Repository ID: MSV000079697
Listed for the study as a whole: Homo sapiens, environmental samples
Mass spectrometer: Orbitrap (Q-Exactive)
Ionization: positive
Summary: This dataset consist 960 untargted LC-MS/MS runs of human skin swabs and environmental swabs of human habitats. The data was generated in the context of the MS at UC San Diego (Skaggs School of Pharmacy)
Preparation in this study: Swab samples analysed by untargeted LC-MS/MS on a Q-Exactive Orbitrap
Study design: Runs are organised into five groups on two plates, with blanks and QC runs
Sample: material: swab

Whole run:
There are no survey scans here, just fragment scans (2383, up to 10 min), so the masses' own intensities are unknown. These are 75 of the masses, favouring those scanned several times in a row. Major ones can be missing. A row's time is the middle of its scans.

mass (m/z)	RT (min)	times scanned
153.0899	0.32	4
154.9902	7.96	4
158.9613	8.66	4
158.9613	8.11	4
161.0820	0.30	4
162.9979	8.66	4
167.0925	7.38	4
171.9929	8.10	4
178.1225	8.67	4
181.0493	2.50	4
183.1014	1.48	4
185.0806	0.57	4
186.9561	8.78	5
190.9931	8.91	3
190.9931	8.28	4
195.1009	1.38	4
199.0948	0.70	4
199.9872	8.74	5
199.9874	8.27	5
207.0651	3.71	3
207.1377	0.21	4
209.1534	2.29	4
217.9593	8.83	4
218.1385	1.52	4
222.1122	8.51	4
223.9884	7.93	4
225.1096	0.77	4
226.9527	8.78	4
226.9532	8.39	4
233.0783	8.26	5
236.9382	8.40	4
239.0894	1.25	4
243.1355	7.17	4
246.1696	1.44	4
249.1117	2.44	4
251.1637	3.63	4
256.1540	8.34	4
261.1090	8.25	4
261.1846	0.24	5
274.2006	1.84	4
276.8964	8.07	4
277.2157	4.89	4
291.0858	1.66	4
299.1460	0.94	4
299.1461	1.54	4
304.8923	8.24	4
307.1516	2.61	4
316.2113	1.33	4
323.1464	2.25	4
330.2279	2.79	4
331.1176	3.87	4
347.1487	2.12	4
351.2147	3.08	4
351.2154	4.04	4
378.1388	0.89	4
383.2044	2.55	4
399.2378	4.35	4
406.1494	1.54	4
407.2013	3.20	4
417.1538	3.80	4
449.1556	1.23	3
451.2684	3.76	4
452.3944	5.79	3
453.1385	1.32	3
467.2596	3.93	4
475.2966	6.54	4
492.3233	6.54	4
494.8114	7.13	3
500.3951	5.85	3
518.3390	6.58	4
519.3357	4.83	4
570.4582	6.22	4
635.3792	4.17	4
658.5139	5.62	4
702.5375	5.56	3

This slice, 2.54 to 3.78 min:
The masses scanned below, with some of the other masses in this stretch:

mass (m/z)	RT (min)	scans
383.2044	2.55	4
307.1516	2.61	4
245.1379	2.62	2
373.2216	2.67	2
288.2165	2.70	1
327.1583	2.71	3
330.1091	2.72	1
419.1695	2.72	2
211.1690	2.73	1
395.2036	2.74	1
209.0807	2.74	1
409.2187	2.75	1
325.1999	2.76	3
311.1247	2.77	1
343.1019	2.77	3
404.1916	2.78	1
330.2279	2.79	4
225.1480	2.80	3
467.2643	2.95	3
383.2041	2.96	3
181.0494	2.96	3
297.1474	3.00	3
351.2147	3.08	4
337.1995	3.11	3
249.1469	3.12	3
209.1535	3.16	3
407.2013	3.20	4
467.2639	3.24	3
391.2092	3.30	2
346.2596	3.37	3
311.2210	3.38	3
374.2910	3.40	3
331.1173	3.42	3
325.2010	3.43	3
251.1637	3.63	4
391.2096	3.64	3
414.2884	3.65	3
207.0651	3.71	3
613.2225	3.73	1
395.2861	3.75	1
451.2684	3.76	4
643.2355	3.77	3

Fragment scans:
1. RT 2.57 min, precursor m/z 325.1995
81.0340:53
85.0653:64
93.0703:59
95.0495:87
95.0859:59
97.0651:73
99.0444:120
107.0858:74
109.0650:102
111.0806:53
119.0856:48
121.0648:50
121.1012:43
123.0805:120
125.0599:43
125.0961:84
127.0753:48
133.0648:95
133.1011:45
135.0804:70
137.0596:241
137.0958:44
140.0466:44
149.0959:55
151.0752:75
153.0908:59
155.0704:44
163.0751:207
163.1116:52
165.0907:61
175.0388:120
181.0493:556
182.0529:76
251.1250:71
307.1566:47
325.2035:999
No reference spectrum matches. Ranked ion formulas (unconfirmed): C18H29O5+ 0.36. Fragments with one fitting formula: 163.1116 C11H15O+, 155.0704 C8H11O3+, 137.0958 C9H13O+, 127.0753 C7H11O2+, 125.0599 C7H9O2+, 121.0648 C8H9O+, 119.0856 C9H11+, 111.0806 C7H11O+, 109.0650 C7H9O+, 107.0858 C8H11+, 99.0444 C5H7O2+, 97.0651 C6H9O+, 95.0859 C7H11+, 95.0495 C6H7O+, 93.0703 C7H9+, 85.0653 C5H9O+, 81.0340 C5H5O+.

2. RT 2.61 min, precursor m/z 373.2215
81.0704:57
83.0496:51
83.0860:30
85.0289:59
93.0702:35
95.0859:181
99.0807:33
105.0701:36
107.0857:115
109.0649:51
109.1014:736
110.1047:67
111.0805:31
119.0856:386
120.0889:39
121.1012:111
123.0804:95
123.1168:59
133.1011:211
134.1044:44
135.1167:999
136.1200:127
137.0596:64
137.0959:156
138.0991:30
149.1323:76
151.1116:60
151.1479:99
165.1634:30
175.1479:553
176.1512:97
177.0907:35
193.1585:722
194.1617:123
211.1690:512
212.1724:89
C19H33O7+; most likely C19H32O7 as [M+H]+. No structure assigned. Class: Fatty Acyls.
Structure candidates for C19H32O7 [M+H]+, most likely first:
  CC1=CC(=O)CC(C)(C)C1CCC(C)OC1OC(CO)C(O)C(O)C1O, p=0.12
  none of these, p=0.88
Assigned peaks:
  m/z 81.0704 C6H9+
  m/z 83.0496 C5H7O+
  m/z 85.0289 C4H5O2+
  m/z 95.0859 C7H11+
  m/z 107.0857 C8H11+
  m/z 109.0649 C7H9O+
  m/z 109.1014 C8H13+
  m/z 119.0856 C9H11+
  m/z 123.1168 C9H15+
  m/z 135.1167 C10H15+
  m/z 137.0596 C8H9O2+
  m/z 137.0959 C9H13O+
  m/z 149.1323 C11H17+
  m/z 151.1116 C10H15O+
  m/z 151.1479 C11H19+
  m/z 175.1479 C13H19+ loss of C6H14O7
  m/z 193.1585 C13H21O+ loss of C6H12O6
  m/z 211.1690 C13H23O2+ loss of C6H10O5

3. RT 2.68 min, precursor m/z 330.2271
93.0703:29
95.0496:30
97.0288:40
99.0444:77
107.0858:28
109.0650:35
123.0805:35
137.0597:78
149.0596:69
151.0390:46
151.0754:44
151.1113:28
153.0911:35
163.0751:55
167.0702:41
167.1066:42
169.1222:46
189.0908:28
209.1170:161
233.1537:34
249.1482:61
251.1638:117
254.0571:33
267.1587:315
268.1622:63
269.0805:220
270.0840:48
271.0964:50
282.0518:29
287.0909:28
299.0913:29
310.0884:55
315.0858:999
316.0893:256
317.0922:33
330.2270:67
Best ion formula, uncertain: C17H32NO5+. A better scan would help confirm this. Much of the strong signal is not assigned to this ion.

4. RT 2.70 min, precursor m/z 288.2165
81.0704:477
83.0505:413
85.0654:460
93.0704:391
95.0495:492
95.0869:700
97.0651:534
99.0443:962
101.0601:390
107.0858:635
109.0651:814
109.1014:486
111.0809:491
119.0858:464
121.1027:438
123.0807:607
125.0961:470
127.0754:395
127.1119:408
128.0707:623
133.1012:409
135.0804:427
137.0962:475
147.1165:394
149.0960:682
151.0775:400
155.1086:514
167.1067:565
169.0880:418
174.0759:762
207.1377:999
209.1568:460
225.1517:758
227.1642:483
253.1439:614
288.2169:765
Best ion formula, uncertain: C15H30NO4+.
Assigned peaks:
  m/z 81.0704 C6H9+
  m/z 85.0654 C5H9O+
  m/z 93.0704 C7H9+
  m/z 95.0495 C6H7O+
  m/z 97.0651 C6H9O+ loss of C9H21NO3
  m/z 99.0443 C5H7O2+ loss of C10H23NO2
  m/z 101.0601 C5H9O2+ loss of C10H21NO2
  m/z 107.0858 C8H11+
  m/z 109.0651 C7H9O+
  m/z 109.1014 C8H13+ loss of C7H17NO4
  m/z 111.0809 C7H11O+ loss of C8H19NO3
  m/z 119.0858 C9H11+
  m/z 127.0754 C7H11O2+ loss of C8H19NO2
  m/z 127.1119 C8H15O+ loss of C7H15NO3
  m/z 128.0707 C6H10NO2+ loss of C9H20O2
  m/z 137.0962 C9H13O+
  m/z 147.1165 C11H15+
  m/z 174.0759 C7H12NO4+ loss of C8H18
  m/z 207.1377 C13H19O2+
  m/z 227.1642 C13H23O3+ loss of C2H7NO
  m/z 288.2169 C15H30NO4+ (precursor)

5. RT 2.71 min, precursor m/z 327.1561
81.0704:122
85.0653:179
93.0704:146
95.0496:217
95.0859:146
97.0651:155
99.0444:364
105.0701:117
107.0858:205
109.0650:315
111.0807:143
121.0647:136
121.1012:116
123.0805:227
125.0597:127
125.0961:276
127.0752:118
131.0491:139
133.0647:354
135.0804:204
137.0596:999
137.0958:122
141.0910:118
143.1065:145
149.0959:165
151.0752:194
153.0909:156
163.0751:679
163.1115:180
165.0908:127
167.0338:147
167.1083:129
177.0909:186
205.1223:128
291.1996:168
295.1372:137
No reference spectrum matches. Ranked ion formulas (unconfirmed): C13H28O7P+ 0.67; C18H24NaO4+ 0.09. Top candidate: [M+H]+ of C13H27O7P. If C13H28O7P+: assigned product ions: 177.0909 C11H13O2+, 167.0338 C8H7O4+, 165.0908 C10H13O2+, 163.1115 C11H15O+, 163.0751 C10H11O2+, 151.0752 C9H11O2+, 143.1065 C8H15O2+, 141.0910 C8H13O2+, 137.0958 C9H13O+, 137.0596 C8H9O2+, 133.0647 C9H9O+, 131.0491 C9H7O+, 127.0752 C7H11O2+, 125.0597 C7H9O2+, 121.0647 C8H9O+, 111.0807 C7H11O+, 109.0650 C7H9O+, 107.0858 C8H11+, 105.0701 C8H9+, 99.0444 C5H7O2+, 97.0651 C6H9O+, 95.0859 C7H11+, 95.0496 C6H7O+, 93.0704 C7H9+, 85.0653 C5H9O+, 81.0704 C6H9+.

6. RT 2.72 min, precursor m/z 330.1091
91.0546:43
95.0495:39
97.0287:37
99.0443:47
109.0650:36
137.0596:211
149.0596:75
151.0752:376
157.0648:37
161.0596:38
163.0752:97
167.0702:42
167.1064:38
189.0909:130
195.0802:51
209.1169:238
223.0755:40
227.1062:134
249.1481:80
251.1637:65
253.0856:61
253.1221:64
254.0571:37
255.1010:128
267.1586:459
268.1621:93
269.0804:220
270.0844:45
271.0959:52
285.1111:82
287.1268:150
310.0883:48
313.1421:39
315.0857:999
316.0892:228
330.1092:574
Reads as calcium adduct ion (CaC12H22N2O6+).

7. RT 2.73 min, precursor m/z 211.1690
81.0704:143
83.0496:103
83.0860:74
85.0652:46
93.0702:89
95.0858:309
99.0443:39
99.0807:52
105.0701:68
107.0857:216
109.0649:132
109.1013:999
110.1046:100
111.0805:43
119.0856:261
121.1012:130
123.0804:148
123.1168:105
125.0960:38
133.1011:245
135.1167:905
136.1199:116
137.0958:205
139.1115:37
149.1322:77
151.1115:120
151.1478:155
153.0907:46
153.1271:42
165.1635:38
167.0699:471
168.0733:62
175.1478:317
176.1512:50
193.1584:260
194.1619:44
C13H23O2+; most likely C13H22O2 as [M+H]+. No structure assigned.
Assigned peaks:
  m/z 81.0704 C6H9+ loss of C7H14O2
  m/z 83.0496 C5H7O+ loss of C8H16O
  m/z 83.0860 C6H11+ loss of C7H12O2
  m/z 85.0652 C5H9O+ loss of C8H14O
  m/z 93.0702 C7H9+ loss of C6H14O2
  m/z 95.0858 C7H11+ loss of C6H12O2
  m/z 99.0807 C6H11O+ loss of C7H12O
  m/z 105.0701 C8H9+
  m/z 107.0857 C8H11+ loss of C5H12O2
  m/z 109.0649 C7H9O+ loss of C6H14O
  m/z 109.1013 C8H13+ loss of C5H10O2
  m/z 111.0805 C7H11O+ loss of C6H12O
  m/z 123.1168 C9H15+ loss of C4H8O2
  m/z 135.1167 C10H15+ loss of C3H8O2
  m/z 137.0958 C9H13O+ loss of C4H10O
  m/z 149.1322 C11H17+ loss of C2H6O2
  m/z 151.1115 C10H15O+ loss of C3H8O
  m/z 151.1478 C11H19+ loss of C2H4O2
  m/z 153.1271 C10H17O+ loss of C3H6O
  m/z 175.1478 C13H19+ loss of 2 H2O
  m/z 193.1584 C13H21O+ loss of H2O

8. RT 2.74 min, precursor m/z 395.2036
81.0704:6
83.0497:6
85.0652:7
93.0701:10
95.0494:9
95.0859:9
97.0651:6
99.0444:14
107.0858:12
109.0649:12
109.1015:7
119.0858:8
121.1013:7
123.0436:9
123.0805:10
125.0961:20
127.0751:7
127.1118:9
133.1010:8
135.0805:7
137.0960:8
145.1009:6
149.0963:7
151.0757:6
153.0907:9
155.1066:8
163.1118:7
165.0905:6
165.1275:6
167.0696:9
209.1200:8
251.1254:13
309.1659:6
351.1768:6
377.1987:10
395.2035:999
Elutes with scan 2, and the two masses fit one molecule, C19H32O7, as [M+H]+ there and [M+Na]+ here. The ion is then C19H32NaO7+.
Assigned peaks:
  m/z 81.0704 C6H9+
  m/z 83.0497 C5H7O+
  m/z 85.0652 C5H9O+
  m/z 93.0701 C7H9+
  m/z 95.0494 C6H7O+
  m/z 95.0859 C7H11+
  m/z 97.0651 C6H9O+
  m/z 99.0444 C5H7O2+
  m/z 107.0858 C8H11+
  m/z 109.0649 C7H9O+
  m/z 109.1015 C8H13+
  m/z 119.0858 C9H11+
  m/z 123.0436 C7H7O2+
  m/z 127.0751 C7H11O2+
  m/z 127.1118 C8H15O+
  m/z 137.0960 C9H13O+
  m/z 145.1009 C11H13+
  m/z 151.0757 C9H11O2+
  m/z 155.1066 C9H15O2+
  m/z 163.1118 C11H15O+
  m/z 165.0905 C10H13O2+
  m/z 165.1275 C11H17O+
  m/z 167.0696 C9H11O3+
  m/z 251.1254 C12H20NaO4+ loss of C7H12O3
  m/z 351.1768 C17H28NaO6+ loss of C2H4O
  m/z 395.2035 C19H32NaO7+ (precursor)

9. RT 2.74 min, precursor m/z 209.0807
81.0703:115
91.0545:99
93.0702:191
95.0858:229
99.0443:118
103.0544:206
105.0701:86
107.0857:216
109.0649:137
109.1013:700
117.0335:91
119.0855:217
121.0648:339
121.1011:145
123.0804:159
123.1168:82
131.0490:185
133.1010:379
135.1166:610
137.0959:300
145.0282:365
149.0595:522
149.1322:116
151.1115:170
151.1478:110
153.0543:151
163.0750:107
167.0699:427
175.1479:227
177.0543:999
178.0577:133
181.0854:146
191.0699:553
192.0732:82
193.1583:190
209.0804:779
[M+H]+ of C11H12O4; best candidate, uncertain: Sinapaldehyde, COc1cc(C=CC=O)cc(OC)c1O.
Structure candidates for C11H12O4 [M+H]+, most likely first:
  Sinapaldehyde, COc1cc(C=CC=O)cc(OC)c1O, p=0.53
  none of these, p=0.47
Assigned peaks:
  m/z 81.0703 C6H9+ loss of C5H4O4
  m/z 91.0545 C7H7+ loss of C4H6O4
  m/z 93.0702 C7H9+ loss of C4H4O4
  m/z 95.0858 C7H11+ loss of C4H2O4
  m/z 99.0443 C5H7O2+ loss of C6H6O2
  m/z 103.0544 C8H7+ loss of C3H6O4
  m/z 105.0701 C8H9+ loss of C3H4O4
  m/z 107.0857 C8H11+ loss of C3H2O4
  m/z 109.0649 C7H9O+ loss of C4H4O3
  m/z 109.1013 C8H13+ loss of C3O4
  m/z 117.0335 C8H5O+ loss of C3H8O3
  m/z 119.0855 C9H11+ loss of C2H2O4
  m/z 121.0648 C8H9O+ loss of C3H4O3
  m/z 131.0490 C9H7O+ loss of C2H6O3
  m/z 137.0959 C9H13O+ loss of C2O3
  m/z 145.0282 C9H5O2+
  m/z 149.0595 C9H9O2+ loss of C2H4O2
  m/z 153.0543 C8H9O3+ loss of C3H4O
  m/z 163.0750 C10H11O2+ loss of CH2O2
  m/z 167.0699 C9H11O3+ loss of C2H2O
  m/z 177.0543 C10H9O3+ loss of CH4O
  m/z 181.0854 C10H13O3+ loss of CO
  m/z 191.0699 C11H11O3+ loss of H2O
  m/z 209.0804 C11H13O4+ (precursor)

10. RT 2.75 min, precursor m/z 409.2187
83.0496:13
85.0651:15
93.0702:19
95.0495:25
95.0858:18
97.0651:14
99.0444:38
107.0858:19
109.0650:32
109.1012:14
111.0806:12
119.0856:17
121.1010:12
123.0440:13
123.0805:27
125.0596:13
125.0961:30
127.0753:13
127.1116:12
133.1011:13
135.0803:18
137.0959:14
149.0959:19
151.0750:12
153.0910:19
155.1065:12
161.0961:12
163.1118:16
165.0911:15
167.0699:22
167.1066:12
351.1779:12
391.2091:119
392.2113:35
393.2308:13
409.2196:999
C20H34NaO7+; most likely C20H34O7 as [M+Na]+. No structure assigned.
Assigned peaks:
  m/z 83.0496 C5H7O+
  m/z 85.0651 C5H9O+
  m/z 93.0702 C7H9+
  m/z 95.0495 C6H7O+
  m/z 95.0858 C7H11+
  m/z 97.0651 C6H9O+
  m/z 99.0444 C5H7O2+
  m/z 107.0858 C8H11+
  m/z 109.0650 C7H9O+
  m/z 109.1012 C8H13+
  m/z 111.0806 C7H11O+
  m/z 119.0856 C9H11+
  m/z 123.0440 C7H7O2+
  m/z 125.0596 C7H9O2+
  m/z 127.0753 C7H11O2+
  m/z 127.1116 C8H15O+
  m/z 137.0959 C9H13O+
  m/z 151.0750 C9H11O2+
  m/z 155.1065 C9H15O2+
  m/z 161.0961 C11H13O+
  m/z 163.1118 C11H15O+
  m/z 165.0911 C10H13O2+
  m/z 167.0699 C9H11O3+
  m/z 167.1066 C10H15O2+
  m/z 351.1779 C17H28NaO6+ loss of C3H6O
  m/z 391.2091 C20H32NaO6+ loss of H2O
  m/z 409.2196 C20H34NaO7+ (precursor)

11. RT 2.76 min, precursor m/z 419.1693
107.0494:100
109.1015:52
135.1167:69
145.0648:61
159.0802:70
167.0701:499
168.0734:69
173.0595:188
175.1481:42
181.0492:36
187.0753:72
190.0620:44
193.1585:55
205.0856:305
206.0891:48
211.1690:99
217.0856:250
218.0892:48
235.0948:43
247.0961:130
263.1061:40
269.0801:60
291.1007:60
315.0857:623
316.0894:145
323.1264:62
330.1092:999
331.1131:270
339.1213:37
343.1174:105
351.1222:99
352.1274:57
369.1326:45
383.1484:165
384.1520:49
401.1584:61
Likely syringaresinol, COc1cc(C2OCC3C(c4cc(OC)c(O)c(OC)c4)OCC23)cc(OC)c1O or a close isomer (C22H26O8, [M+H]+).
Structure candidates for C22H26O8 [M+H]+, most likely first:
  syringaresinol, COc1cc(C2OCC3C(c4cc(OC)c(O)c(OC)c4)OCC23)cc(OC)c1O, p=0.44
  none of these, p=0.56
Assigned peaks:
  m/z 107.0494 C7H7O+
  m/z 109.1015 C8H13+
  m/z 135.1167 C10H15+
  m/z 145.0648 C10H9O+
  m/z 159.0802 C11H11O+
  m/z 167.0701 C9H11O3+
  m/z 173.0595 C11H9O2+
  m/z 175.1481 C13H19+
  m/z 187.0753 C12H11O2+
  m/z 193.1585 C13H21O+
  m/z 205.0856 C12H13O3+
  m/z 217.0856 C13H13O3+
  m/z 247.0961 C14H15O4+ loss of C8H12O4
  m/z 269.0801 C16H13O4+ loss of C6H14O4
  m/z 291.1007 C19H15O3+
  m/z 315.0857 C17H15O6+ loss of C5H12O2
  m/z 330.1092 C18H18O6+•
  m/z 343.1174 C19H19O6+ loss of C3H8O2
  m/z 351.1222 C21H19O5+
  m/z 369.1326 C21H21O6+
  m/z 383.1484 C22H23O6+ loss of 2 H2O
  m/z 401.1584 C22H25O7+ loss of H2O

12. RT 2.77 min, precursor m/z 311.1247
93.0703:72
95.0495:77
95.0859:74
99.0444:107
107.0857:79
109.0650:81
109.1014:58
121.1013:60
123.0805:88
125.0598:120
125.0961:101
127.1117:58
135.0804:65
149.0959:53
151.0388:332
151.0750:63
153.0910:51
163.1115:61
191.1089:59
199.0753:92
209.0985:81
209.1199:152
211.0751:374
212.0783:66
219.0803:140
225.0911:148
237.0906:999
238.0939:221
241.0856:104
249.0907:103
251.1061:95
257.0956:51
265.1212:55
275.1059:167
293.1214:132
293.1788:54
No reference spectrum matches. Formula: undetermined. Fragments with one fitting formula: 163.1115 C11H15O+, 127.1117 C8H15O+, 125.0598 C7H9O2+, 109.1014 C8H13+, 109.0650 C7H9O+, 107.0857 C8H11+, 99.0444 C5H7O2+, 95.0859 C7H11+, 95.0495 C6H7O+, 93.0703 C7H9+.

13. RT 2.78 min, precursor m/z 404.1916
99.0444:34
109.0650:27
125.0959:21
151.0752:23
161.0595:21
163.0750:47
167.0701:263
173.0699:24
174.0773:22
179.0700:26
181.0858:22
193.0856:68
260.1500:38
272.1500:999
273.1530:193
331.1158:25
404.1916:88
C19H26N5O5+; most likely C19H25N5O5 as [M+H]+. No structure assigned.
Structure candidates for C19H25N5O5 [M+H]+, most likely first:
  CCCCCC(=O)Cc1cnc2c3ncn(C4OC(CO)C(O)C4O)c3ncn12 (in silico), p=0.18
  Nc1nc(C#CCCCC2(O)CCC2)nc2c1ncn2C1OC(CO)C(O)C1O, p=0.03
  none of these, p=0.79
Assigned peaks:
  m/z 163.0750 C10H11O2+
  m/z 167.0701 C9H11O3+
  m/z 193.0856 C11H13O3+
  m/z 272.1500 C14H18N5O+ loss of C5H8O4
  m/z 404.1916 C19H26N5O5+ (precursor)

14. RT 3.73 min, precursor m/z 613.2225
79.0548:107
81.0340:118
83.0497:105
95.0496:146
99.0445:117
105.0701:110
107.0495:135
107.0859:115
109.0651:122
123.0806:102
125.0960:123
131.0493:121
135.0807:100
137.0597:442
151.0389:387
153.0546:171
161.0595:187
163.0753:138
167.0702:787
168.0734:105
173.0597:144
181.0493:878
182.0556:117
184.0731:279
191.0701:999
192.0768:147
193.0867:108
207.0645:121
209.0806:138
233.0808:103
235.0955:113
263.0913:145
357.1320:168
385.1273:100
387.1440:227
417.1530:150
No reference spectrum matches. Ranked ion formulas (unconfirmed): C27H37N2O14+ 0.57; C39H33O7+ 0.21. Top candidate: [M+NH4]+ of C27H33NO14. If C27H37N2O14+: assigned ions: 417.1530 C22H25O8+, 387.1440 C21H23O7+, 385.1273 C21H21O7+, 357.1320 C20H21O6+, 263.0913 C14H15O5+, 235.0955 C13H15O4+, 233.0808 C13H13O4+, 209.0806 C11H13O4+, 207.0645 C11H11O4+, 193.0867 C11H13O3+, 191.0701 C11H11O3+, 181.0493 C9H9O4+, 173.0597 C11H9O2+, 167.0702 C9H11O3+, 163.0753 C10H11O2+, 161.0595 C10H9O2+, 153.0546 C8H9O3+, 151.0389 C8H7O3+, 137.0597 C8H9O2+, 131.0493 C9H7O+, 109.0651 C7H9O+, 107.0859 C8H11+, 107.0495 C7H7O+, 105.0701 C8H9+, 99.0445 C5H7O2+, 95.0496 C6H7O+, 83.0497 C5H7O+, 81.0340 C5H5O+, 79.0548 C6H7+.

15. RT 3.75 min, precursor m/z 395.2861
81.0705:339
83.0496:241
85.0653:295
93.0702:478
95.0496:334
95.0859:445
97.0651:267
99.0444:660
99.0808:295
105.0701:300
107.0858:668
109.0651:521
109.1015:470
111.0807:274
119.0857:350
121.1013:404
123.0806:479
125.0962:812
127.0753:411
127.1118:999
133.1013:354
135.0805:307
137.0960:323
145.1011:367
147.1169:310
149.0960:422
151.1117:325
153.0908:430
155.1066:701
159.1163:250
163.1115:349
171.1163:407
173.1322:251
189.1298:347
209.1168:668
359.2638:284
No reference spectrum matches. Formula: undetermined. Fragments with one fitting formula: 173.1322 C13H17+, 171.1163 C13H15+, 163.1115 C11H15O+, 159.1163 C12H15+, 155.1066 C9H15O2+, 151.1117 C10H15O+, 147.1169 C11H15+, 145.1011 C11H13+, 137.0960 C9H13O+, 127.1118 C8H15O+, 127.0753 C7H11O2+, 119.0857 C9H11+, 111.0807 C7H11O+, 109.1015 C8H13+, 109.0651 C7H9O+, 107.0858 C8H11+, 105.0701 C8H9+, 99.0808 C6H11O+, 99.0444 C5H7O2+, 97.0651 C6H9O+, 95.0859 C7H11+, 95.0496 C6H7O+, 93.0702 C7H9+, 85.0653 C5H9O+, 83.0496 C5H7O+, 81.0705 C6H9+.

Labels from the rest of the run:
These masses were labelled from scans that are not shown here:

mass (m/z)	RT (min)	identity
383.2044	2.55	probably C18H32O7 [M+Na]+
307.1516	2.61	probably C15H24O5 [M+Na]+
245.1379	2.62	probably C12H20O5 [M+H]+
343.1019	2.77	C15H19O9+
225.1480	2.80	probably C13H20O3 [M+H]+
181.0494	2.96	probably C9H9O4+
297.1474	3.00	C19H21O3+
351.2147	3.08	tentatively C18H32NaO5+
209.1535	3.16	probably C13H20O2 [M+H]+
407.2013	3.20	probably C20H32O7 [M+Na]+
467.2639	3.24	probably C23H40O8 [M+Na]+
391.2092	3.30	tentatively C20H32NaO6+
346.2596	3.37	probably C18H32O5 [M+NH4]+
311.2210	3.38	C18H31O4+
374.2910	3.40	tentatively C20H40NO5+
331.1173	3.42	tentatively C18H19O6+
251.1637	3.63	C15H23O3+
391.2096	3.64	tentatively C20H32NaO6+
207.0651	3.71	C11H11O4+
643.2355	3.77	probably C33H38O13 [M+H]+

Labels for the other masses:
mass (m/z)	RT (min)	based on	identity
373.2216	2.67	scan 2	probably C19H32O7 [M+H]+
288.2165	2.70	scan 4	tentatively C15H30NO4+
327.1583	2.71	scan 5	unlabelled
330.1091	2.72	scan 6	probably a calcium adduct ion
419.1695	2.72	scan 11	likely syringaresinol or an isomer, C22H26O8 [M+H]+
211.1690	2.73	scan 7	probably C13H22O2 [M+H]+
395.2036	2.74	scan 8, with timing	probably [M+Na]+ of the molecule that gives 373.2216 (C19H32O7)
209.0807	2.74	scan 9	tentatively Sinapaldehyde, C11H12O4 [M+H]+
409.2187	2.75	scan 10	probably C20H34O7 [M+Na]+
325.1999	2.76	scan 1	unlabelled
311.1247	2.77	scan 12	unlabelled
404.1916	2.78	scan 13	probably C19H25N5O5 [M+H]+
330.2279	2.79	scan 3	tentatively C17H32NO5+ (the spectrum may be mixed)
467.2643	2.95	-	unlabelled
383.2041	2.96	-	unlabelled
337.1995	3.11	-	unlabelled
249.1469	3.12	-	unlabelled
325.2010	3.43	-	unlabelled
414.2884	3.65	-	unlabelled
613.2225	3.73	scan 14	unlabelled
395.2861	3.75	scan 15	unlabelled
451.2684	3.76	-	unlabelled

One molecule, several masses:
- At 2.67 min, 2 masses probably come from one molecule, C19H32O7: 373.2216 [M+H]+ and 395.2036 [M+Na]+.